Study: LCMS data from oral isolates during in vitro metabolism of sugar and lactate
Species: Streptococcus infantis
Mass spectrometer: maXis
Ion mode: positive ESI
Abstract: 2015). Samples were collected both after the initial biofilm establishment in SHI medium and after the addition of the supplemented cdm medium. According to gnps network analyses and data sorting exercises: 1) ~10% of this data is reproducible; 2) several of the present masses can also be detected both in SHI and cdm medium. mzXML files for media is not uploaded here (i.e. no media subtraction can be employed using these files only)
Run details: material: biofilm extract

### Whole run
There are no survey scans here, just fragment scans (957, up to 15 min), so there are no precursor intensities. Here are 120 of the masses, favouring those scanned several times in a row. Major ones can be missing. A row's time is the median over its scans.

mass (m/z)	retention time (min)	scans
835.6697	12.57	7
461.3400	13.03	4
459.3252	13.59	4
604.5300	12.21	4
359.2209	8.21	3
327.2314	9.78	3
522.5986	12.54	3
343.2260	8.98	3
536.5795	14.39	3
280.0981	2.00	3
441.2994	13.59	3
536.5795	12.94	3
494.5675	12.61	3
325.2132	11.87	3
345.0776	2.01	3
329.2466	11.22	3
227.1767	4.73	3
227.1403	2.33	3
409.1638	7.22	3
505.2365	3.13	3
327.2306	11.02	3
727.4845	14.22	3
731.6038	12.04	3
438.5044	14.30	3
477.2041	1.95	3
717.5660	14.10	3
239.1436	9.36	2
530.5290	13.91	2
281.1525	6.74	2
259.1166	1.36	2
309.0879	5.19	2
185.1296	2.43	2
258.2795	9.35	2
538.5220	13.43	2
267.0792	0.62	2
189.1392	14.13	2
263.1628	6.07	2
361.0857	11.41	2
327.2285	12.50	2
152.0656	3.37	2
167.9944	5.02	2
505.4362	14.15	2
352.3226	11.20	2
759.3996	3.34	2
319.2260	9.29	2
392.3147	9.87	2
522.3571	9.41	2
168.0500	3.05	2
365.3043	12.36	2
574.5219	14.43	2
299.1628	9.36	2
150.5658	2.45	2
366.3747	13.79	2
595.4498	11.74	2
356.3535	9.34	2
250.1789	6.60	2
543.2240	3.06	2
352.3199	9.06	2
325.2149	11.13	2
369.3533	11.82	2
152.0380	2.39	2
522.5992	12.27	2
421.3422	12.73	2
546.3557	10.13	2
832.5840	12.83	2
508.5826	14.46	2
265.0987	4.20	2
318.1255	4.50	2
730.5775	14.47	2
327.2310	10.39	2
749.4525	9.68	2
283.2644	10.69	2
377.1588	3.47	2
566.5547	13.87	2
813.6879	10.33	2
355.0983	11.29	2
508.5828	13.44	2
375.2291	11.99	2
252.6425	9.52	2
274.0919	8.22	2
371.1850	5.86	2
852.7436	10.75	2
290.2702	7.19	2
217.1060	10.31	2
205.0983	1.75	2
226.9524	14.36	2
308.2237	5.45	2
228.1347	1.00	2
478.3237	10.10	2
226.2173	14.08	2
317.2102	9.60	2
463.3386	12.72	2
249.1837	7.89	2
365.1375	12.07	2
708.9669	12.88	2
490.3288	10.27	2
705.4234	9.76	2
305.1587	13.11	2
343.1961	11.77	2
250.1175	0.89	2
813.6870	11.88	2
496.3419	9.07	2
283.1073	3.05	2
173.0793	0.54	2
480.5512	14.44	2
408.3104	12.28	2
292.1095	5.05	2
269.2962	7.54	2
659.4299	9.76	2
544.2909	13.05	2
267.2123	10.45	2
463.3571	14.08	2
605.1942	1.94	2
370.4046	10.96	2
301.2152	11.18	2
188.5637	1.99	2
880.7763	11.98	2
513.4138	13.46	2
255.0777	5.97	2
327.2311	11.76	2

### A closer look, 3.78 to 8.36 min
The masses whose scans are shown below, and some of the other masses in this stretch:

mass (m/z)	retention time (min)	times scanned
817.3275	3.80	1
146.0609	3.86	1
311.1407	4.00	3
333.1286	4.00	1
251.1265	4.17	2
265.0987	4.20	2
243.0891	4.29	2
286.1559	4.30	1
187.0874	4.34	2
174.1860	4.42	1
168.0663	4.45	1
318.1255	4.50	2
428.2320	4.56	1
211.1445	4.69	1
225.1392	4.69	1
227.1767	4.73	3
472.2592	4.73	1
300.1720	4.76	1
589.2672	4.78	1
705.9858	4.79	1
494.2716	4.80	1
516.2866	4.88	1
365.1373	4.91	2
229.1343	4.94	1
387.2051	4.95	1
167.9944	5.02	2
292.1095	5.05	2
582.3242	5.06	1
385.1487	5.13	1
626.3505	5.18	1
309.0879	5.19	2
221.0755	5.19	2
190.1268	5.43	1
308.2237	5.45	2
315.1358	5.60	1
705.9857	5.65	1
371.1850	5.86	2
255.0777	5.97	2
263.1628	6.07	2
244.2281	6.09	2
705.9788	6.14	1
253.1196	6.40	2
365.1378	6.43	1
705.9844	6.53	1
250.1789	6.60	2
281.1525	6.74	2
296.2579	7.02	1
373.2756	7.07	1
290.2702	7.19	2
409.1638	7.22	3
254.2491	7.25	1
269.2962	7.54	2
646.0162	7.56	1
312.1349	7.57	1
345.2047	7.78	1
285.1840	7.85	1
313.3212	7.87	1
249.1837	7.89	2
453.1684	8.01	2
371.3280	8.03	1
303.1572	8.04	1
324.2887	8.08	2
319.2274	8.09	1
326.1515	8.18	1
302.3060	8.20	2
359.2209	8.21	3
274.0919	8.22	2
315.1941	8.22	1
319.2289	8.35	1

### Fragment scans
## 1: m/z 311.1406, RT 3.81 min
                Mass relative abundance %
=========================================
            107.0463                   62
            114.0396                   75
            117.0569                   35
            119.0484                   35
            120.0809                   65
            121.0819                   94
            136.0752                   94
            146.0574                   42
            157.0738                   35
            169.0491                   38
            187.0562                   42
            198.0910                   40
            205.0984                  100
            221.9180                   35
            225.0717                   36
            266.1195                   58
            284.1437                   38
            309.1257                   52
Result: Tentative composition C18H19N2O3+.

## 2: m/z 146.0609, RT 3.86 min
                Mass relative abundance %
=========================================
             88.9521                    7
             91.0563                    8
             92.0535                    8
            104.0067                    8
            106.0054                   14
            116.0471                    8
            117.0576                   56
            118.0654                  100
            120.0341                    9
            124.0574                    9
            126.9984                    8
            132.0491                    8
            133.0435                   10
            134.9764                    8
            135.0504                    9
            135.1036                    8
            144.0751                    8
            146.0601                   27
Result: Ion formula C9H8NO+; adduct and structure open. (p = 1.00).
Peak assignments: 118.0654: C8H8N+ loss of CO; 146.0601: C9H8NO+ (precursor)

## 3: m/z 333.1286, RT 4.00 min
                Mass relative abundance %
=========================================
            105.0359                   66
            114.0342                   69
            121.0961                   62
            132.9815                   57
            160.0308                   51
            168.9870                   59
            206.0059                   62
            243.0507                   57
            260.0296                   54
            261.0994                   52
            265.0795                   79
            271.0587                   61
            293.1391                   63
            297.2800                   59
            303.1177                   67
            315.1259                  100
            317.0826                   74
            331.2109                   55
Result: Mass differences fit CH2O to 303.1177. Formula: undetermined. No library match.

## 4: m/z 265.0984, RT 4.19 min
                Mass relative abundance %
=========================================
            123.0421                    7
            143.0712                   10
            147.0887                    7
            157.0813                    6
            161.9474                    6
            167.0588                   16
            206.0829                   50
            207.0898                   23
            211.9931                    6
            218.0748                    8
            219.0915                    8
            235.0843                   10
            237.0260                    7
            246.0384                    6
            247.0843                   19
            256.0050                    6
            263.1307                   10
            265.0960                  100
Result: Ion C16H13N2O2+, likely [M+H]+ of C16H12N2O2; structure open. (p = 0.85).
Peak assignments: 123.0421: C7H7O2+; 167.0588: C11H7N2+ loss of C5H6O2; 207.0898: C14H11N2+ loss of C2H2O2; 219.0915: C15H11N2+ loss of CH2O2; 235.0843: C15H11N2O+ loss of CH2O; 247.0843: C16H11N2O+ loss of H2O
Ranked candidates for C16H12N2O2 [M+H]+: Perlolyrine, OCc1ccc(-c2nccc3c2[nH]c2ccccc23)o1: 46%; OCc1ccc(-c2nccc3[nH]c4ccccc4c23)o1: 10%; [2-(9H-pyrido[3,4-b]indol-1-yl)furan-3-yl]methanol, OCc1ccoc1-c1nccc2c1[nH]c1ccccc12: 4%; something else: 40%

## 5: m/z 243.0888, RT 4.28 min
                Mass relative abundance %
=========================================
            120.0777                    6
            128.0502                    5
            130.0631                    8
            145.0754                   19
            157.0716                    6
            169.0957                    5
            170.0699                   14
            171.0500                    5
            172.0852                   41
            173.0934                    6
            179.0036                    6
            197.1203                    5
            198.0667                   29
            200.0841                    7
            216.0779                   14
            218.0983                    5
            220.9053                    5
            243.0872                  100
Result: [M+H]+ of C12H10N4O2, probably lumichrome, Cc1cc2nc3[nH]c(=O)[nH]c(=O)c3nc2cc1C. (p = 0.81). Likely class: Pteridines and derivatives.
Peak assignments: 128.0502: C9H6N+; 130.0631: C9H8N+; 145.0754: C9H9N2+ loss of C3H2N2O2; 170.0699: C10H8N3+ loss of C2H3NO2; 172.0852: C10H10N3+ loss of C2HNO2; 198.0667: C11H8N3O+ loss of CH3NO; 216.0779: C11H10N3O2+ loss of HCN; 243.0872: C12H11N4O2+ (precursor)
Ranked candidates for C12H10N4O2 [M+H]+: lumichrome, Cc1cc2nc3[nH]c(=O)[nH]c(=O)c3nc2cc1C: 81%; something else: 19%

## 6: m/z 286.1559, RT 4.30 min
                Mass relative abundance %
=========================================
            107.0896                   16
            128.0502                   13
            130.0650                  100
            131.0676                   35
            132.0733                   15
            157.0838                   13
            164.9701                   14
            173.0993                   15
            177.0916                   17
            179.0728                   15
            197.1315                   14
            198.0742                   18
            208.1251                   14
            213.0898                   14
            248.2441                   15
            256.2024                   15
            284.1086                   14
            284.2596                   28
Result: Tentative composition C16H20N3O2+. A better scan would help confirm this.

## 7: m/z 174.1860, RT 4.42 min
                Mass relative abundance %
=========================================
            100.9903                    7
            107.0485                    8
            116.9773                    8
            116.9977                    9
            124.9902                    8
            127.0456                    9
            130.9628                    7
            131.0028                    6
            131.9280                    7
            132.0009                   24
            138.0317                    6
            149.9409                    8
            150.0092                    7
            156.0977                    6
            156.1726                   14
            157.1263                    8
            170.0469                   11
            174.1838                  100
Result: Tentative composition C10H24NO+. A better scan would help confirm this.

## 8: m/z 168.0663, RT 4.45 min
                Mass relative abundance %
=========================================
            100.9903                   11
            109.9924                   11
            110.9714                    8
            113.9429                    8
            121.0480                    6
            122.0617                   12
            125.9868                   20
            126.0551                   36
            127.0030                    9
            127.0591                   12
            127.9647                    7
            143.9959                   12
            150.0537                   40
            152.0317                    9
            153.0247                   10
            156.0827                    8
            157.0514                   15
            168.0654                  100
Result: Ion C8H10NO3+, likely [M+H]+ of C8H9NO3; structure open.

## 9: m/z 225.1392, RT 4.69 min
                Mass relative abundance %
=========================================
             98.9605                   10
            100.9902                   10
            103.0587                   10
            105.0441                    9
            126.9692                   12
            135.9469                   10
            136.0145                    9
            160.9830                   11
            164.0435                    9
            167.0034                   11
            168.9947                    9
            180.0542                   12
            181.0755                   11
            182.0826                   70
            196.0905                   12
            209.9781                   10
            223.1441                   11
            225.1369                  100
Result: Tentative composition C15H17N2+.

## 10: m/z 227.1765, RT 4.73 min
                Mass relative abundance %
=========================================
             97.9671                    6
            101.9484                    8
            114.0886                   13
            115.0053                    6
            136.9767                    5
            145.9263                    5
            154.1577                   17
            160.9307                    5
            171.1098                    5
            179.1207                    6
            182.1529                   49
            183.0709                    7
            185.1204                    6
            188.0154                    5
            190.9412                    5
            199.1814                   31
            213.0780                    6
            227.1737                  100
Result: Ion formula C12H23N2O2+; adduct and structure open. A better scan would help confirm this.

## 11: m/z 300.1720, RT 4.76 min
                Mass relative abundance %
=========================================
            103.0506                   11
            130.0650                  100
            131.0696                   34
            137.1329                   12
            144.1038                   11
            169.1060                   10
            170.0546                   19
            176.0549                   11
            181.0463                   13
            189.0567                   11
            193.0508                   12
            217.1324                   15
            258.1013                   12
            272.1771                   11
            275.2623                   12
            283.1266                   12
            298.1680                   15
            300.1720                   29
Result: Tentative composition C17H22N3O2+. (p = 0.63).
Peak assignments: 103.0506: C3H7N2O2+; 130.0650: C9H8N+; 137.1329: C10H17+; 217.1324: C13H17N2O+ loss of C4H5NO; 272.1771: C16H22N3O+ loss of CO; 300.1720: C17H22N3O2+ (precursor)

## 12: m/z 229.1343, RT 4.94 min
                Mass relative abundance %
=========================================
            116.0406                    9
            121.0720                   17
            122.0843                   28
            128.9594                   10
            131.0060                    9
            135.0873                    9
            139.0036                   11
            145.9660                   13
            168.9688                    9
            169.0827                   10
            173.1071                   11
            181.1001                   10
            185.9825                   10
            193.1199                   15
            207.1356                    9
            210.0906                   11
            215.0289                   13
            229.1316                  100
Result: Tentative composition C14H17N2O+. The call may need more than this one scan.

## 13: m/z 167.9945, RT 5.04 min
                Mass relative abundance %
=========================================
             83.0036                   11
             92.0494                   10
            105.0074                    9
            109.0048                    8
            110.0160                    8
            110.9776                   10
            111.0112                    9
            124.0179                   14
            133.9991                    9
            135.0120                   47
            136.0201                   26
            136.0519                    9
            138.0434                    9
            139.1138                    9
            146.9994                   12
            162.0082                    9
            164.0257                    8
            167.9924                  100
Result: Tentatively 2-Mercaptobenzothiazole, Sc1nc2ccccc2s1 (C7H5NS2, [M+H]+).

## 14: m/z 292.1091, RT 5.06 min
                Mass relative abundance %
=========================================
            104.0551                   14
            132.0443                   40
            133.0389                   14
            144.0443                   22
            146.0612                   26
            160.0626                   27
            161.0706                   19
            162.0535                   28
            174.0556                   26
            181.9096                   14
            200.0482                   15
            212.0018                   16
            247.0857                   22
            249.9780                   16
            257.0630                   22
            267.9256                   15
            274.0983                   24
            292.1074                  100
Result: Tentative composition C17H14N3O2+.

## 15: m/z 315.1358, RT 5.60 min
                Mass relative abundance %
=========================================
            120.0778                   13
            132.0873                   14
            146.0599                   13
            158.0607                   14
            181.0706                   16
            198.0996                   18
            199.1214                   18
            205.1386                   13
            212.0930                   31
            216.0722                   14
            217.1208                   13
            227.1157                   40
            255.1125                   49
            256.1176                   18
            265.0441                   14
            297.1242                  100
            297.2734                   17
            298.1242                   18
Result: Ion C17H19N2O4+, likely [M+H]+ of C17H18N2O4; structure open. (p = 0.77).
Peak assignments: 146.0599: C9H8NO+; 158.0607: C10H8NO+; 199.1214: C13H15N2+; 212.0930: C10H14NO4+; 217.1208: C14H17O2+ loss of C3H2N2O2; 227.1157: C14H15N2O+ loss of C3H4O3; 255.1125: C15H15N2O2+ loss of C2H4O2; 297.1242: C17H17N2O3+ loss of H2O

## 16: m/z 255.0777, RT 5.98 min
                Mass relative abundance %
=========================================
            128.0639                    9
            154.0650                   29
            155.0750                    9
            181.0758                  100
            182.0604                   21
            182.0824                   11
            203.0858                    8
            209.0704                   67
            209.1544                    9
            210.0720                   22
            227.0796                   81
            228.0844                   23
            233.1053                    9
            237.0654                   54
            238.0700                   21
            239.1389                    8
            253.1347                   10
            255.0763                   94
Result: Ion C14H11N2O3+, likely [M+H]+ of C14H10N2O3; structure open. (p = 0.92).
Peak assignments: 154.0650: C11H8N+; 181.0758: C12H9N2+ loss of C2H2O3; 182.0604: C12H8NO+ loss of C2H3NO2; 209.0704: C13H9N2O+ loss of CH2O2; 227.0796: C13H11N2O2+ loss of CO; 237.0654: C14H9N2O2+ loss of H2O; 255.0763: C14H11N2O3+ (precursor)
Ranked candidates for C14H10N2O3 [M+H]+: 9H-Pyrido(3,4-b)indole-3-carboxylic acid, 1-acetyl-, CC(=O)c1nc(C(=O)O)cc2c1[nH]c1ccccc12: 9%; O=C(O)c1cc2c([nH]c3ccccc32)c(C=CO)n1 (in silico): 8%; something else: 83%

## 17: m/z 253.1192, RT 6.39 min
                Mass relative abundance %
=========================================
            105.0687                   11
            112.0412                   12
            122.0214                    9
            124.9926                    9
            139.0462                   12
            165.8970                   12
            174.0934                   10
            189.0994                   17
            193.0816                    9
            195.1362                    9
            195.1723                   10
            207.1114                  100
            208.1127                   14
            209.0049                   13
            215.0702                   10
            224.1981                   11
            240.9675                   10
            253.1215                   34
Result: Ion C12H17N2O4+, likely [M+H]+ of C12H16N2O4; structure open. (p = 0.77).
Peak assignments: 105.0687: C8H9+; 207.1114: C11H15N2O2+ loss of CH2O2

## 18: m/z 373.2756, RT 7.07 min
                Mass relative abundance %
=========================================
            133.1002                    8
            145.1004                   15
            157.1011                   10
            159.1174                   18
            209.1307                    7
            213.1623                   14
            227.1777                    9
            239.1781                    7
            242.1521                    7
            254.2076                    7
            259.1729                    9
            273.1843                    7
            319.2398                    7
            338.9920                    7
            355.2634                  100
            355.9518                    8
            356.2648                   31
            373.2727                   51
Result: Ion formula C24H37O3+; adduct and structure open. (p = 0.99).
Peak assignments: 133.1002: C10H13+; 145.1004: C11H13+; 157.1011: C12H13+; 159.1174: C12H15+; 213.1623: C16H21+; 227.1777: C17H23+; 239.1781: C18H23+; 273.1843: C18H25O2+; 319.2398: C24H31+ loss of 3 H2O; 355.2634: C24H35O2+ loss of H2O; 373.2727: C24H37O3+ (precursor)

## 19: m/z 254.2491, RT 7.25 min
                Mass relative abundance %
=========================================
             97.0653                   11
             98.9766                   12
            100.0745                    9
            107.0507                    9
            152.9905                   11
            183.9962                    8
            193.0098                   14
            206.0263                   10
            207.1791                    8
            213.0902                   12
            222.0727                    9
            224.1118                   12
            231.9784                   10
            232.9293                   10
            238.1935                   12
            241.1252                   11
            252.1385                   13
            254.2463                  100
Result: Tentative composition C16H32NO+. This ion alone may not settle the call. Some main peaks are unassigned, so the spectrum may be mixed.

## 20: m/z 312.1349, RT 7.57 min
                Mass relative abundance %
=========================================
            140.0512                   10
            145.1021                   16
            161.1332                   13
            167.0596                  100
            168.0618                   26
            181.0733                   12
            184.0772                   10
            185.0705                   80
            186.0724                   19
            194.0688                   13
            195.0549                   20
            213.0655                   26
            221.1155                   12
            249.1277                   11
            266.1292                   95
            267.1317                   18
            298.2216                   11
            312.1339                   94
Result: Tentatively CC(C)C(NC(=O)c1cc2c(cn1)[nH]c1ccccc12)C(=O)O (C17H17N3O3, [M+H]+). (p = 0.54).
Peak assignments: 145.1021: C11H13+; 167.0596: C11H7N2+; 184.0772: C12H10NO+; 185.0705: C11H9N2O+; 195.0549: C12H7N2O+; 213.0655: C12H9N2O2+ loss of C5H9NO; 266.1292: C16H16N3O+ loss of CH2O2; 312.1339: C17H18N3O3+ (precursor)
Ranked candidates for C17H17N3O3 [M+H]+: CC(C)C(NC(=O)c1cc2c(cn1)[nH]c1ccccc12)C(=O)O: 54%; CC(C)C(NC(=O)c1nccc2c1[nH]c1ccccc12)C(=O)O (in silico): 5%; something else: 41%

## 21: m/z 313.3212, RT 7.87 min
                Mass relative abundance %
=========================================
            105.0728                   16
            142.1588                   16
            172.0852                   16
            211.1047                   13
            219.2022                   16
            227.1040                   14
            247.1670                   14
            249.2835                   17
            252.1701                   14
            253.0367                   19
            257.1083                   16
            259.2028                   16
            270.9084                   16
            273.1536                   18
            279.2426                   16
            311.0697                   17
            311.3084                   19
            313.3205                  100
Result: Low-mass fragments fit 142.1588 C9H20N+. Formula: undetermined. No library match.

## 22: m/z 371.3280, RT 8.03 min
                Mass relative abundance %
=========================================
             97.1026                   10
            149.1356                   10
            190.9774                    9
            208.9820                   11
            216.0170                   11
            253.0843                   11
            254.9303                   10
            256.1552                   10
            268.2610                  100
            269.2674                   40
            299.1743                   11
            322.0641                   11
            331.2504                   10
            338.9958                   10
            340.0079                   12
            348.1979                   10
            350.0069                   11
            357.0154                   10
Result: Tentative composition C21H43N2O3+. A better scan would help confirm this. Some main peaks are unassigned, so the spectrum may be mixed.

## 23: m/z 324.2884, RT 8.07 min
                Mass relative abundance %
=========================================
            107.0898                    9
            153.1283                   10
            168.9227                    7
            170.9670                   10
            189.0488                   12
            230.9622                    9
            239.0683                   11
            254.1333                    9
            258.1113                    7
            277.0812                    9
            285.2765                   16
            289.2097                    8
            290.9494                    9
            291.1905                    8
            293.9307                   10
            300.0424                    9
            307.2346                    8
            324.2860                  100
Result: Tentative composition C18H39NNaO2+. This ion alone may not settle the call.

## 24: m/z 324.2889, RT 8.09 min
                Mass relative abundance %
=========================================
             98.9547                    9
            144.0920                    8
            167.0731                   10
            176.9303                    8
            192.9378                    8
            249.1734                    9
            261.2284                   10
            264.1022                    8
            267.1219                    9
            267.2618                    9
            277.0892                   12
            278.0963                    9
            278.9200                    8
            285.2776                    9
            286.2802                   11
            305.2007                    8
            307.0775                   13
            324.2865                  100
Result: Tentative composition C18H39NNaO2+. This ion alone may not settle the call.

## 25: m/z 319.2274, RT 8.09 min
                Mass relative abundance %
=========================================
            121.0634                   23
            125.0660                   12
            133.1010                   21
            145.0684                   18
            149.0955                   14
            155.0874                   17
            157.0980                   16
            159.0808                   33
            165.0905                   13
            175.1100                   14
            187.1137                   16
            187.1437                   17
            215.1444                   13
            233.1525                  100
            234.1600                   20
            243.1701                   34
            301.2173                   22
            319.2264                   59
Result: Ion formula C20H31O3+; adduct and structure open. (p = 0.97).
Peak assignments: 121.0634: C8H9O+; 133.1010: C10H13+; 149.0955: C10H13O+; 159.0808: C11H11O+; 165.0905: C10H13O2+; 175.1100: C12H15O+; 215.1444: C15H19O+; 233.1525: C15H21O2+ loss of C5H10O; 301.2173: C20H29O2+ loss of H2O; 319.2264: C20H31O3+ (precursor)

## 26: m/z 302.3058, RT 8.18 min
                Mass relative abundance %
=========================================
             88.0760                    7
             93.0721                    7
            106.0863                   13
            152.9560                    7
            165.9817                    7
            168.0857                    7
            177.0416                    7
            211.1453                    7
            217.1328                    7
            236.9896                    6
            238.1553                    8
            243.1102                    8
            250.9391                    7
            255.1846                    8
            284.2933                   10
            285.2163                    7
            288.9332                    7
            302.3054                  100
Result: Tentative composition C18H40NO2+.

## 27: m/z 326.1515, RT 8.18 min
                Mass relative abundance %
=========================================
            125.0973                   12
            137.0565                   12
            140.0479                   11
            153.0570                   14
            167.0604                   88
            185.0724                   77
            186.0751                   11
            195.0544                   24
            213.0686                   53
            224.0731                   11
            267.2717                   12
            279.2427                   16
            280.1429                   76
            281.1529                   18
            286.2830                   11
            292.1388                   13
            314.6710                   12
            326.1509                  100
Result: Ion C18H20N3O3+, likely [M+H]+ of C18H19N3O3; structure open. (p = 0.83).
Peak assignments: 125.0973: C8H13O+; 140.0479: C10H6N+; 167.0604: C11H7N2+; 185.0724: C11H9N2O+; 195.0544: C12H7N2O+; 213.0686: C17H9+; 280.1429: C17H18N3O+ loss of CH2O2; 326.1509: C18H20N3O3+ (precursor)

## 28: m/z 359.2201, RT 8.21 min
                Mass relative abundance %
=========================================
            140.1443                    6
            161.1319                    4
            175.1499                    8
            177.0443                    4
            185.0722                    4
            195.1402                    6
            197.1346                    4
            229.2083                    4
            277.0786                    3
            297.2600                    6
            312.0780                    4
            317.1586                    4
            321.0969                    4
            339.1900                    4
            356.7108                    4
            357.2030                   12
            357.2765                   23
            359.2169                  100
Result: Tentative composition C20H32NaO4+. A better scan would help confirm this.

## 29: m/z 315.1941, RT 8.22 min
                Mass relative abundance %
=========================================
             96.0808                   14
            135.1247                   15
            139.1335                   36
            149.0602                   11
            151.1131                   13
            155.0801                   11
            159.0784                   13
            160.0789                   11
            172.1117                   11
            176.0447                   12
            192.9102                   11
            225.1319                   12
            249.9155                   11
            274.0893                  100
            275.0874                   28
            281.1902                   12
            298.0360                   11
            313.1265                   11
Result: Low-mass fragments fit 151.1131 C10H15O+. Formula: undetermined. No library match.

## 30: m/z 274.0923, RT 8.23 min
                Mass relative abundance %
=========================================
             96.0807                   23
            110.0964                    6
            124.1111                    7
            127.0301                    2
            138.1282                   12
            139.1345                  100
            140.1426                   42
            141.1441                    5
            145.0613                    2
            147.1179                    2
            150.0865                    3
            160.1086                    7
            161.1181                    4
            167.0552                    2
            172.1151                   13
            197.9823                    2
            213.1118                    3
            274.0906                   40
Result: Low-mass fragments fit 138.1282 C9H16N+. Formula candidates: C12H20NO2S2+ 0.11. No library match.

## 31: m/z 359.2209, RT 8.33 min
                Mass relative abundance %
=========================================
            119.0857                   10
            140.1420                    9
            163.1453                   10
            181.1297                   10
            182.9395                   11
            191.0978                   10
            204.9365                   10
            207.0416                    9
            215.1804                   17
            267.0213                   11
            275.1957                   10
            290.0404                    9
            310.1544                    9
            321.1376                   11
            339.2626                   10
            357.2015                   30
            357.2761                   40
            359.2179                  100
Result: Tentative composition C20H32NaO4+. A better scan would help confirm this.

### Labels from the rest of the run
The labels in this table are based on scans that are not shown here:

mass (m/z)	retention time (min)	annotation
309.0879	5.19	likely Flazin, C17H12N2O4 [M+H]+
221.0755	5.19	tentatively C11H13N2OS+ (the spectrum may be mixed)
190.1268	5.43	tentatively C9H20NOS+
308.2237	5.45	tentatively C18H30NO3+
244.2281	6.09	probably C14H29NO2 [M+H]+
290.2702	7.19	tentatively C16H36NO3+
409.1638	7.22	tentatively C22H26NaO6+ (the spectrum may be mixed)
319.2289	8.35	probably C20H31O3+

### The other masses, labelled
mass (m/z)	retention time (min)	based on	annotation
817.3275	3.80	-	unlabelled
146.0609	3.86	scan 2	C9H8NO+
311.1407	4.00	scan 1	tentatively C18H19N2O3+
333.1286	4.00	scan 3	unlabelled
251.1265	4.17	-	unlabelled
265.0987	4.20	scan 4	probably C16H12N2O2 [M+H]+
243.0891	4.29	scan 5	likely lumichrome, C12H10N4O2 [M+H]+
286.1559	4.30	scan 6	tentatively C16H20N3O2+
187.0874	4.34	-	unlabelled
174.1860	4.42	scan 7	tentatively C10H24NO+
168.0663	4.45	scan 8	probably C8H9NO3 [M+H]+
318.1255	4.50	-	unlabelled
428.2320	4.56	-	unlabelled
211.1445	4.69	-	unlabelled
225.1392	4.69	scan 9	tentatively C15H17N2+
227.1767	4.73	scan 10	probably C12H23N2O2+
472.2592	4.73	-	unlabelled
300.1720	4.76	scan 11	tentatively C17H22N3O2+
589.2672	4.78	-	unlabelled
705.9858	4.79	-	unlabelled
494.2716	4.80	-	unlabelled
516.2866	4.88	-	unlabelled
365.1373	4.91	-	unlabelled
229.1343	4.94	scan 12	tentatively C14H17N2O+
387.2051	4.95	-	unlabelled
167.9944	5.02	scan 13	tentatively 2-Mercaptobenzothiazole, C7H5NS2 [M+H]+, usually a lab contaminant
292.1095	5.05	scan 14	tentatively C17H14N3O2+
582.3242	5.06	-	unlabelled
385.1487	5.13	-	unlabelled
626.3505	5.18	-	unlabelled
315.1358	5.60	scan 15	probably C17H18N2O4 [M+H]+
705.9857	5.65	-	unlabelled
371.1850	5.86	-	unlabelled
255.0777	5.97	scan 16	probably C14H10N2O3 [M+H]+
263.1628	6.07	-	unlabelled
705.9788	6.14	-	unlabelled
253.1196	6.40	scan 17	probably C12H16N2O4 [M+H]+
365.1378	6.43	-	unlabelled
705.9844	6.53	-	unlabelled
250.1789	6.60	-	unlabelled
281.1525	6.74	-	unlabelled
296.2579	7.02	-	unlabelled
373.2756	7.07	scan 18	C24H37O3+
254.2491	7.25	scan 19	tentatively C16H32NO+ (the spectrum may be mixed)
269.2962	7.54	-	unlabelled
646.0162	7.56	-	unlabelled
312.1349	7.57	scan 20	tentatively CC(C)C(NC(=O)c1cc2c(cn1)[nH]c1ccccc12)C(=O)O, C17H17N3O3 [M+H]+
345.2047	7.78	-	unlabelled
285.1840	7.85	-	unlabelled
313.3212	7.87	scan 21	unlabelled
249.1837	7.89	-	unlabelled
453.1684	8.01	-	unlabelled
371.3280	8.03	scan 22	tentatively C21H43N2O3+ (the spectrum may be mixed)
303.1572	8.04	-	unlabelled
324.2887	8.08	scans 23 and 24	tentatively C18H39NNaO2+
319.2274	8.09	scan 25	C20H31O3+
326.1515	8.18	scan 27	probably C18H19N3O3 [M+H]+
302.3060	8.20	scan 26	tentatively C18H40NO2+
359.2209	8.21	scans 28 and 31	tentatively C20H32NaO4+
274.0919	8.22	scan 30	unlabelled
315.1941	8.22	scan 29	unlabelled